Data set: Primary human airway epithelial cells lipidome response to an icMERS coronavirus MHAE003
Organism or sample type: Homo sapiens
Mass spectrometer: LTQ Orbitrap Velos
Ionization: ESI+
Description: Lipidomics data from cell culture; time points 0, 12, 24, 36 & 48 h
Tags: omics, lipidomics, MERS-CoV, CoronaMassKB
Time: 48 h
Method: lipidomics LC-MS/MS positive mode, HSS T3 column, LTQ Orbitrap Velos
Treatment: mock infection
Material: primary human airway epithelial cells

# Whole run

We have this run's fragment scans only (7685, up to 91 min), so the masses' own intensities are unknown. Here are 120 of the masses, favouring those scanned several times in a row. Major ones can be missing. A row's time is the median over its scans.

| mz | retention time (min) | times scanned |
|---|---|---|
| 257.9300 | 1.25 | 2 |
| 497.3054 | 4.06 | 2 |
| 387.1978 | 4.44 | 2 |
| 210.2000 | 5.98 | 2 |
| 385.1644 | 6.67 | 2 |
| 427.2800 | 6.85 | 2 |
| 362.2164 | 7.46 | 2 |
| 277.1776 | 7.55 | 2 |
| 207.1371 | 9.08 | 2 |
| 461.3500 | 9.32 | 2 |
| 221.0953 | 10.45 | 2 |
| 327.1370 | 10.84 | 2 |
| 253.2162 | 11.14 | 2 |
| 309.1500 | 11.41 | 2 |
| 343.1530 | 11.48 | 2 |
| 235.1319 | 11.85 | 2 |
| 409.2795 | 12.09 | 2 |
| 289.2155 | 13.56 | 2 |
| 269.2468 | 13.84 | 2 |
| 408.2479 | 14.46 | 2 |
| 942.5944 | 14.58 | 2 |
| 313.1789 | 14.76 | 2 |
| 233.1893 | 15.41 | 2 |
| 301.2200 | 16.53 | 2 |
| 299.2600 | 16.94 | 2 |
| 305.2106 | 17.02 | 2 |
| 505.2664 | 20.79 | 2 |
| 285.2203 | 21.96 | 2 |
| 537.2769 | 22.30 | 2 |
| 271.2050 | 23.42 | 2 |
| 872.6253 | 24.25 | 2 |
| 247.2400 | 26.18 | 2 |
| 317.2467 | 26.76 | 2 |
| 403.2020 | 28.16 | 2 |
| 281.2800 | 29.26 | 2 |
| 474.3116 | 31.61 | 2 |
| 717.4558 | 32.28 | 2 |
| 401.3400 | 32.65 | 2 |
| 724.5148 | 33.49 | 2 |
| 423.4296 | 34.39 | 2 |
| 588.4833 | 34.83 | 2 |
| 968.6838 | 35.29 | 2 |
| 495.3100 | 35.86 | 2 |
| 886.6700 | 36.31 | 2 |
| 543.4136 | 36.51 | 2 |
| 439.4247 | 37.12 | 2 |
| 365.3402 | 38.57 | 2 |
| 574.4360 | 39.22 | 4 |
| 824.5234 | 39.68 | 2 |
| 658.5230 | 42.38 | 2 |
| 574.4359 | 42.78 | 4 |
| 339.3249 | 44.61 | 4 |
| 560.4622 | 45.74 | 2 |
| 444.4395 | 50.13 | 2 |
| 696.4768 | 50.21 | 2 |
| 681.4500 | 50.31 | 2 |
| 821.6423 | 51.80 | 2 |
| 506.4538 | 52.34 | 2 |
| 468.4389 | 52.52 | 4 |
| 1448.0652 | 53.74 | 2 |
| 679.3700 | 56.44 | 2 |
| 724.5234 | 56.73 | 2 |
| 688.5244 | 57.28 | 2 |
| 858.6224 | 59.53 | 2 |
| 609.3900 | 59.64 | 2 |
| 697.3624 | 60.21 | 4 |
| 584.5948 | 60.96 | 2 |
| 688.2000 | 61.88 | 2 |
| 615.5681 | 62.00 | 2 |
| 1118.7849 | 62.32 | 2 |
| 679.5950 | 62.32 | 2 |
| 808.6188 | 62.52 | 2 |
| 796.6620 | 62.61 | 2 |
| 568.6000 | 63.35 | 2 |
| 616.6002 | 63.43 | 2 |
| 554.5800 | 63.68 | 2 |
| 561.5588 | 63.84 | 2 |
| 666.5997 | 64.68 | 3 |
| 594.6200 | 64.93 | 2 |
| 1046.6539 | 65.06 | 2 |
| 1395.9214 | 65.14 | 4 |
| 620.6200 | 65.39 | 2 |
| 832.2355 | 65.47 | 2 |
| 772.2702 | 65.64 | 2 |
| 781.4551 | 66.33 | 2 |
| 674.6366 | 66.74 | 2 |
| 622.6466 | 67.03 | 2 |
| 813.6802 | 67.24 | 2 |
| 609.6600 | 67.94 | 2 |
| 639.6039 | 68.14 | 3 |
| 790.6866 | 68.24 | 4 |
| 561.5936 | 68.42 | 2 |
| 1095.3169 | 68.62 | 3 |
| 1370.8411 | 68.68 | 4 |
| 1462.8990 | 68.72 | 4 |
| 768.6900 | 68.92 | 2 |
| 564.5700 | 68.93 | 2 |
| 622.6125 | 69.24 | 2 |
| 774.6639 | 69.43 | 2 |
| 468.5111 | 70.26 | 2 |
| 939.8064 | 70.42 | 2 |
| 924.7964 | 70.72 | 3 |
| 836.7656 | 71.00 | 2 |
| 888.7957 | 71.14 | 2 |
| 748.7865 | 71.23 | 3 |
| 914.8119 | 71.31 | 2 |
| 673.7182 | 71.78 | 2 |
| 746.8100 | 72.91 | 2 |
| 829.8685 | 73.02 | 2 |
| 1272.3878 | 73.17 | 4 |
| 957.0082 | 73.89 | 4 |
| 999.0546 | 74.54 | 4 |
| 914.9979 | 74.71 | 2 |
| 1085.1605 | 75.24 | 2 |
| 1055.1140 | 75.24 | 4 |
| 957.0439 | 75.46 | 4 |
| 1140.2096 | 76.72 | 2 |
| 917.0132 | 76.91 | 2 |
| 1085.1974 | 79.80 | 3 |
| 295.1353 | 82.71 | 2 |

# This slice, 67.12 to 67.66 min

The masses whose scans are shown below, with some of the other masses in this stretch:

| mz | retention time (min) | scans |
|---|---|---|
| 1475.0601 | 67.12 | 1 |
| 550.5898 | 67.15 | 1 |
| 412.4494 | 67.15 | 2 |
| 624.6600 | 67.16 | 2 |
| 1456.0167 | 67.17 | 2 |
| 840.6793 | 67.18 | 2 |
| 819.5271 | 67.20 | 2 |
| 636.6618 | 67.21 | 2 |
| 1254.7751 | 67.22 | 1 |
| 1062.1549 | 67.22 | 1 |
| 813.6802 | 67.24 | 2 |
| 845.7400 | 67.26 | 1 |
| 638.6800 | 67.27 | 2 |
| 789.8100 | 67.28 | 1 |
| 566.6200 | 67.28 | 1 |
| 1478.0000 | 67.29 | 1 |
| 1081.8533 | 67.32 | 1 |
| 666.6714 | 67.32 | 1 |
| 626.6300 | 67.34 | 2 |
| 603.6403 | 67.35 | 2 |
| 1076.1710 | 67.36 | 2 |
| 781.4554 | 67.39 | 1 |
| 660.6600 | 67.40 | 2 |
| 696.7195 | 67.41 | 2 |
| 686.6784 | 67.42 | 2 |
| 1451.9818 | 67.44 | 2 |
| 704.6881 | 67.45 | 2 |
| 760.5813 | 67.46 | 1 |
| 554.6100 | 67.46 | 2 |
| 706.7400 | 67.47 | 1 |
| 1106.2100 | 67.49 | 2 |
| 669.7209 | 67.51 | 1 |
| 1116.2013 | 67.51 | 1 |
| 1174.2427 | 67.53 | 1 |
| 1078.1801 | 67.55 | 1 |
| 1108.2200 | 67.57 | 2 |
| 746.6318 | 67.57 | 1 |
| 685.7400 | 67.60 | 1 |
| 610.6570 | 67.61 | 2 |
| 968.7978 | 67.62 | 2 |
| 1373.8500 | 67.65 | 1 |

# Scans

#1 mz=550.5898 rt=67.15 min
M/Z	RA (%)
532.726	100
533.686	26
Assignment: Best ion formula, uncertain: C37H76NO+. A better scan would help confirm this.

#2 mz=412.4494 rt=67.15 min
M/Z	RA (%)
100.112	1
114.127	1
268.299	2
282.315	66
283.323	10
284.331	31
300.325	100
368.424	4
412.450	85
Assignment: Ion C27H58NO+, likely [M]+ of C27H58NO; structure open. Confidence 0.92. Class: Organonitrogen compounds.
Peak formulas, by exact mass:
m/z 412.450 C27H58NO+ precursor
m/z 300.325 C19H42NO+
m/z 284.331 C19H42N+
m/z 282.315 C19H40N+

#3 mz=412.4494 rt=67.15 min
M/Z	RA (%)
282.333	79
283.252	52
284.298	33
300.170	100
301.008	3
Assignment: Best ion formula, uncertain: C27H58NO+. Some main peaks are unassigned, so the spectrum may be mixed.

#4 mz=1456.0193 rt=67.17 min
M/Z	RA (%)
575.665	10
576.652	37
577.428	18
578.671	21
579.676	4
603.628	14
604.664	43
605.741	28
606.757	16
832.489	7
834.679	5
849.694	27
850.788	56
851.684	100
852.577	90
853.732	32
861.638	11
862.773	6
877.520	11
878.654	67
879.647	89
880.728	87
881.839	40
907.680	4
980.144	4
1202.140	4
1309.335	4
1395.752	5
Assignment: Best ion formula, uncertain: C81H149O17P2+. Another ion of the same compound would help confirm this. Some main peaks are unassigned, so the spectrum may be mixed.

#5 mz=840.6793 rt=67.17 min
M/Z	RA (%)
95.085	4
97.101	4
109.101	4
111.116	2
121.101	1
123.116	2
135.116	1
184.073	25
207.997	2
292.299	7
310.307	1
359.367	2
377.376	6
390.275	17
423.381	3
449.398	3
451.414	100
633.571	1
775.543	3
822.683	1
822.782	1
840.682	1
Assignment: Tentatively the lipid PE O-44:3 (C49H94NO7P, [M+H]+). Confidence 0.56.
Peak formulas, by exact mass:
m/z 840.682 C49H95NO7P+ precursor
m/z 451.414 C29H55O3+
m/z 390.275 C20H41NO4P+
m/z 377.376 C26H49O+
m/z 292.299 C20H38N+
m/z 184.073 C5H15NO4P+

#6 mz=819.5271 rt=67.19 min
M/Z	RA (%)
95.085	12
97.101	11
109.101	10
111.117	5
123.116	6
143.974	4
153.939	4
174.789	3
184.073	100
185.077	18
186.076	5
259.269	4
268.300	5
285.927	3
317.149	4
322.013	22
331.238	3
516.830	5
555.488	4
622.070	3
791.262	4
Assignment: By mass alone: 123.116 C9H15+, 111.117 C8H15+, 109.101 C8H13+, 97.101 C7H13+, 95.085 C7H11+. Formula: undetermined. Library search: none.

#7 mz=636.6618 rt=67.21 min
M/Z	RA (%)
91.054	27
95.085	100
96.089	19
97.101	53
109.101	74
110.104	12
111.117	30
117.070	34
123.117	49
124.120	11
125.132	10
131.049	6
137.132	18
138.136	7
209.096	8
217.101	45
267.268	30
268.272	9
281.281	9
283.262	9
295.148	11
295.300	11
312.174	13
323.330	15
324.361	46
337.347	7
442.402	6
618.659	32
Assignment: Ion formula C42H86NO2+; adduct and structure open. Confidence 0.93.
Peak formulas, by exact mass:
m/z 337.347 C23H45O+
m/z 324.361 C22H46N+
m/z 323.330 C22H43O+
m/z 295.300 C20H39O+
m/z 283.262 C18H35O2+
m/z 267.268 C18H35O+
m/z 137.132 C10H17+
m/z 125.132 C9H17+
m/z 123.117 C9H15+
m/z 111.117 C8H15+
m/z 109.101 C8H13+
m/z 97.101 C7H13+
m/z 95.085 C7H11+
m/z 91.054 C7H7+

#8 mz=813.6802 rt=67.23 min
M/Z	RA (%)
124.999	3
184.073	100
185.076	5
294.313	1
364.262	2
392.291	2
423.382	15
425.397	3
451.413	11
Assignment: Level 3: SM 42:2;O2 | C47H93N2O6P | [M+H]+.
Peak formulas, by exact mass:
m/z 451.413 C29H55O3+
m/z 423.382 C27H51O3+
m/z 184.073 C5H15NO4P+

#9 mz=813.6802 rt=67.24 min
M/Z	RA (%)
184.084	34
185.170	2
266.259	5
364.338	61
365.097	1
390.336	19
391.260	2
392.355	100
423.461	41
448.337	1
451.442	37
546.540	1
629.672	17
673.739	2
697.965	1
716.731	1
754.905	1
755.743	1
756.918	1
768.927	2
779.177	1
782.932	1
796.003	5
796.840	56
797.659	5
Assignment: Likely the lipid SM 42:2;O2 (C47H93N2O6P, [M+H]+). A better scan would help confirm this. Confidence 0.88.
Peak formulas, by exact mass:
m/z 629.672 C43H85N2+
m/z 390.336 C25H44NO2+
m/z 184.084 C8H12N2O3+•

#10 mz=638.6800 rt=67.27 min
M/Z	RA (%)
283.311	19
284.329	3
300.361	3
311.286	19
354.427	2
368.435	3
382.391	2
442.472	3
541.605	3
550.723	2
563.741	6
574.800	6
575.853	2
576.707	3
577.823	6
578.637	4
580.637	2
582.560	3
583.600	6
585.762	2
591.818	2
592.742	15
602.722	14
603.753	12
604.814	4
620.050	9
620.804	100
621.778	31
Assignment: Best ion formula, uncertain: C42H88NO2+. A better scan would help confirm this.

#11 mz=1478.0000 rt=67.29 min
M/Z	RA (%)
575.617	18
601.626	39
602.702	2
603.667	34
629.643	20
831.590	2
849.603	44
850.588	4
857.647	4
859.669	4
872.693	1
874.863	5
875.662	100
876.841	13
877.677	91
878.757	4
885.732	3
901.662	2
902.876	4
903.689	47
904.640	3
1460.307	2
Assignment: Best ion formula, uncertain: C81H148NaO17P2+. A better scan would help confirm this. Some main peaks are unassigned, so the spectrum may be mixed.

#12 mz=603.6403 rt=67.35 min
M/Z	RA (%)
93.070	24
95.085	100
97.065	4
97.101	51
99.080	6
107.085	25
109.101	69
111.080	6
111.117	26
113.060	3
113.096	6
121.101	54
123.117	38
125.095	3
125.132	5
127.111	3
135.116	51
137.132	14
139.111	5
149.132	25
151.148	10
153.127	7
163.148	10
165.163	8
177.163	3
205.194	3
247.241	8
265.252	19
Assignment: Candidate ion formulas, none certain: C42H83O+, score 0.74. The first would be C42H82O as [M+H]+. Under C42H83O+: peaks explained: 265.252 C18H33O+, 247.241 C18H31+, 165.163 C12H21+, 163.148 C12H19+, 153.127 C10H17O+, 151.148 C11H19+, 149.132 C11H17+, 139.111 C9H15O+, 137.132 C10H17+, 135.116 C10H15+, 125.132 C9H17+, 123.117 C9H15+, 121.101 C9H13+, 113.096 C7H13O+, 111.117 C8H15+, 111.080 C7H11O+, 109.101 C8H13+, 107.085 C8H11+, 99.080 C6H11O+, 97.101 C7H13+, 97.065 C6H9O+, 95.085 C7H11+, 93.070 C7H9+. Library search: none.

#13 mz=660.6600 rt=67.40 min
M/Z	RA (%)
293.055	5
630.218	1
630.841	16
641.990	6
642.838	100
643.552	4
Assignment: Ion formula C44H86NO2+; adduct and structure open. A better scan would help confirm this. Some main peaks are unassigned, so the spectrum may be mixed.

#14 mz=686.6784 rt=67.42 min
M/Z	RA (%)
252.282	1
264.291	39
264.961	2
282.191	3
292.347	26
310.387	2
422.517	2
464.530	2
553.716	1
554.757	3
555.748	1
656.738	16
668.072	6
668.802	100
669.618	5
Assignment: Ion formula C46H88NO2+; adduct and structure open. A better scan would help confirm this. Some main peaks are unassigned, so the spectrum may be mixed.

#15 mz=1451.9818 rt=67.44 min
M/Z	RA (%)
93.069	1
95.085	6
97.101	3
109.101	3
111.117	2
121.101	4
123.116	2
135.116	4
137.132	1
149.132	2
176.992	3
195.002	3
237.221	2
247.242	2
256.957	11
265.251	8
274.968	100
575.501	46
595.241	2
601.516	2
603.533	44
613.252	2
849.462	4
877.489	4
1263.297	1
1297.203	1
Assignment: Ion C79H146NaO17P2+, likely [M+Na]+ of C79H146O17P2; structure open. Confidence 0.79. Class: Glycerophospholipids.
Peak formulas, by exact mass:
m/z 274.968 C3H10NaO9P2+
m/z 265.251 C18H33O+
m/z 256.957 C3H8NaO8P2+
m/z 95.085 C7H11+

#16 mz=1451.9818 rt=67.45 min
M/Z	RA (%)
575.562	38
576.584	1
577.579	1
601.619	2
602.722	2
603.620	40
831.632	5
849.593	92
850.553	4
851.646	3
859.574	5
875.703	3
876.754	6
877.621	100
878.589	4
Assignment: Best ion formula, uncertain: C79H146NaO17P2+. A better scan would help confirm this. Some main peaks are unassigned, so the spectrum may be mixed.

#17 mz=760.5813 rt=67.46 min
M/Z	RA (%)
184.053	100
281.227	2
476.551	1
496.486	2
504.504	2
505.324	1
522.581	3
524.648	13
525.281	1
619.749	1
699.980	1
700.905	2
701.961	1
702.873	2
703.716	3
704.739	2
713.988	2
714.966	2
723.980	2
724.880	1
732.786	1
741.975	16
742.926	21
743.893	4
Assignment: Best ion formula, uncertain: C42H83NO8P+. Confidence 0.81. Class: Glycerophospholipids.

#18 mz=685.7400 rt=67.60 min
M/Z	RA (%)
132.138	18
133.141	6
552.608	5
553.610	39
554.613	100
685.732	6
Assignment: Likely inorganic or metal-containing ion. A better scan would help confirm this. Confidence 0.58.

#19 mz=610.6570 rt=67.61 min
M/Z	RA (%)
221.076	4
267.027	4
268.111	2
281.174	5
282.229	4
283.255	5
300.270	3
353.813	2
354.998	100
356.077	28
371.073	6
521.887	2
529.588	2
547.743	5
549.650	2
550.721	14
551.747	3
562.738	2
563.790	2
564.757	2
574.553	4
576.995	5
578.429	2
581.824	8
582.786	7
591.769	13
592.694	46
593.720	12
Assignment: Likely siloxane background ion. A better scan would help confirm this. Confidence 0.93.

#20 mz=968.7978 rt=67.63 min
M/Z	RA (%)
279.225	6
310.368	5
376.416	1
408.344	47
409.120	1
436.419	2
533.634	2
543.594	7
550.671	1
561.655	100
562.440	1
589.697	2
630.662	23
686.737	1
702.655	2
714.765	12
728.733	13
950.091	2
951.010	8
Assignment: Best ion formula, uncertain: C57H111NO8P+. A better scan would help confirm this.

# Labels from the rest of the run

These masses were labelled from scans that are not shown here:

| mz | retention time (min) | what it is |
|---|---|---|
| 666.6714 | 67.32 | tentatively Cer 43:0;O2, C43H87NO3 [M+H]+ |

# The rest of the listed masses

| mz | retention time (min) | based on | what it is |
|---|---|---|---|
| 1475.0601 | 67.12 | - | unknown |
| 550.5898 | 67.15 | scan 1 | tentatively C37H76NO+ |
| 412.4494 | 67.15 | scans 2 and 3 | probably C27H58NO [M]+ |
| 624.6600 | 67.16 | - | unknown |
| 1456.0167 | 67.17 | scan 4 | tentatively C81H149O17P2+ (the spectrum may be mixed) |
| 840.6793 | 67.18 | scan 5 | tentatively PE O-44:3, C49H94NO7P [M+H]+ |
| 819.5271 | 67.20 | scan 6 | unknown |
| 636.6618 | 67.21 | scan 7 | C42H86NO2+ |
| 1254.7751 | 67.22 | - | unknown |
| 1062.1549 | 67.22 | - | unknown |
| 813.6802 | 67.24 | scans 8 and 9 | SM 42:2;O2, C47H93N2O6P [M+H]+ |
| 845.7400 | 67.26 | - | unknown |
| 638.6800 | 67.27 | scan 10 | tentatively C42H88NO2+ |
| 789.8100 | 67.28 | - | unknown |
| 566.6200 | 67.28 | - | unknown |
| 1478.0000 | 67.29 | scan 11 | tentatively C81H148NaO17P2+ (the spectrum may be mixed) |
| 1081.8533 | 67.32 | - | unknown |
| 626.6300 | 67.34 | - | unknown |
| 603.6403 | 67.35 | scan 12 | unknown |
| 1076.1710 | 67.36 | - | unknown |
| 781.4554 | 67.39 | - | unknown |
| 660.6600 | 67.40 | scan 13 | probably C44H86NO2+ (the spectrum may be mixed) |
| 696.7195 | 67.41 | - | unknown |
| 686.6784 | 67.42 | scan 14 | probably C46H88NO2+ (the spectrum may be mixed) |
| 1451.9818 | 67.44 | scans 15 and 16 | probably C79H146O17P2 [M+Na]+ |
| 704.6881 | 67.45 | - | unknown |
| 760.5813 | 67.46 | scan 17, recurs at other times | tentatively C42H83NO8P+ (perhaps background, or a peak's tail) |
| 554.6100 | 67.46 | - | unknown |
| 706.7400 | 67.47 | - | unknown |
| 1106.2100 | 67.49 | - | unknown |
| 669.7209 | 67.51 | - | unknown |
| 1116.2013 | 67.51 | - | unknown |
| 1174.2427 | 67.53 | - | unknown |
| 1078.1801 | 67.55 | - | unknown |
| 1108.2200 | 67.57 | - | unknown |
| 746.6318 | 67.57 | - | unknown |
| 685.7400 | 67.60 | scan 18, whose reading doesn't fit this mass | unknown |
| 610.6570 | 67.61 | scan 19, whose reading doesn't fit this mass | unknown |
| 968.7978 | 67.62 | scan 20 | tentatively C57H111NO8P+ |
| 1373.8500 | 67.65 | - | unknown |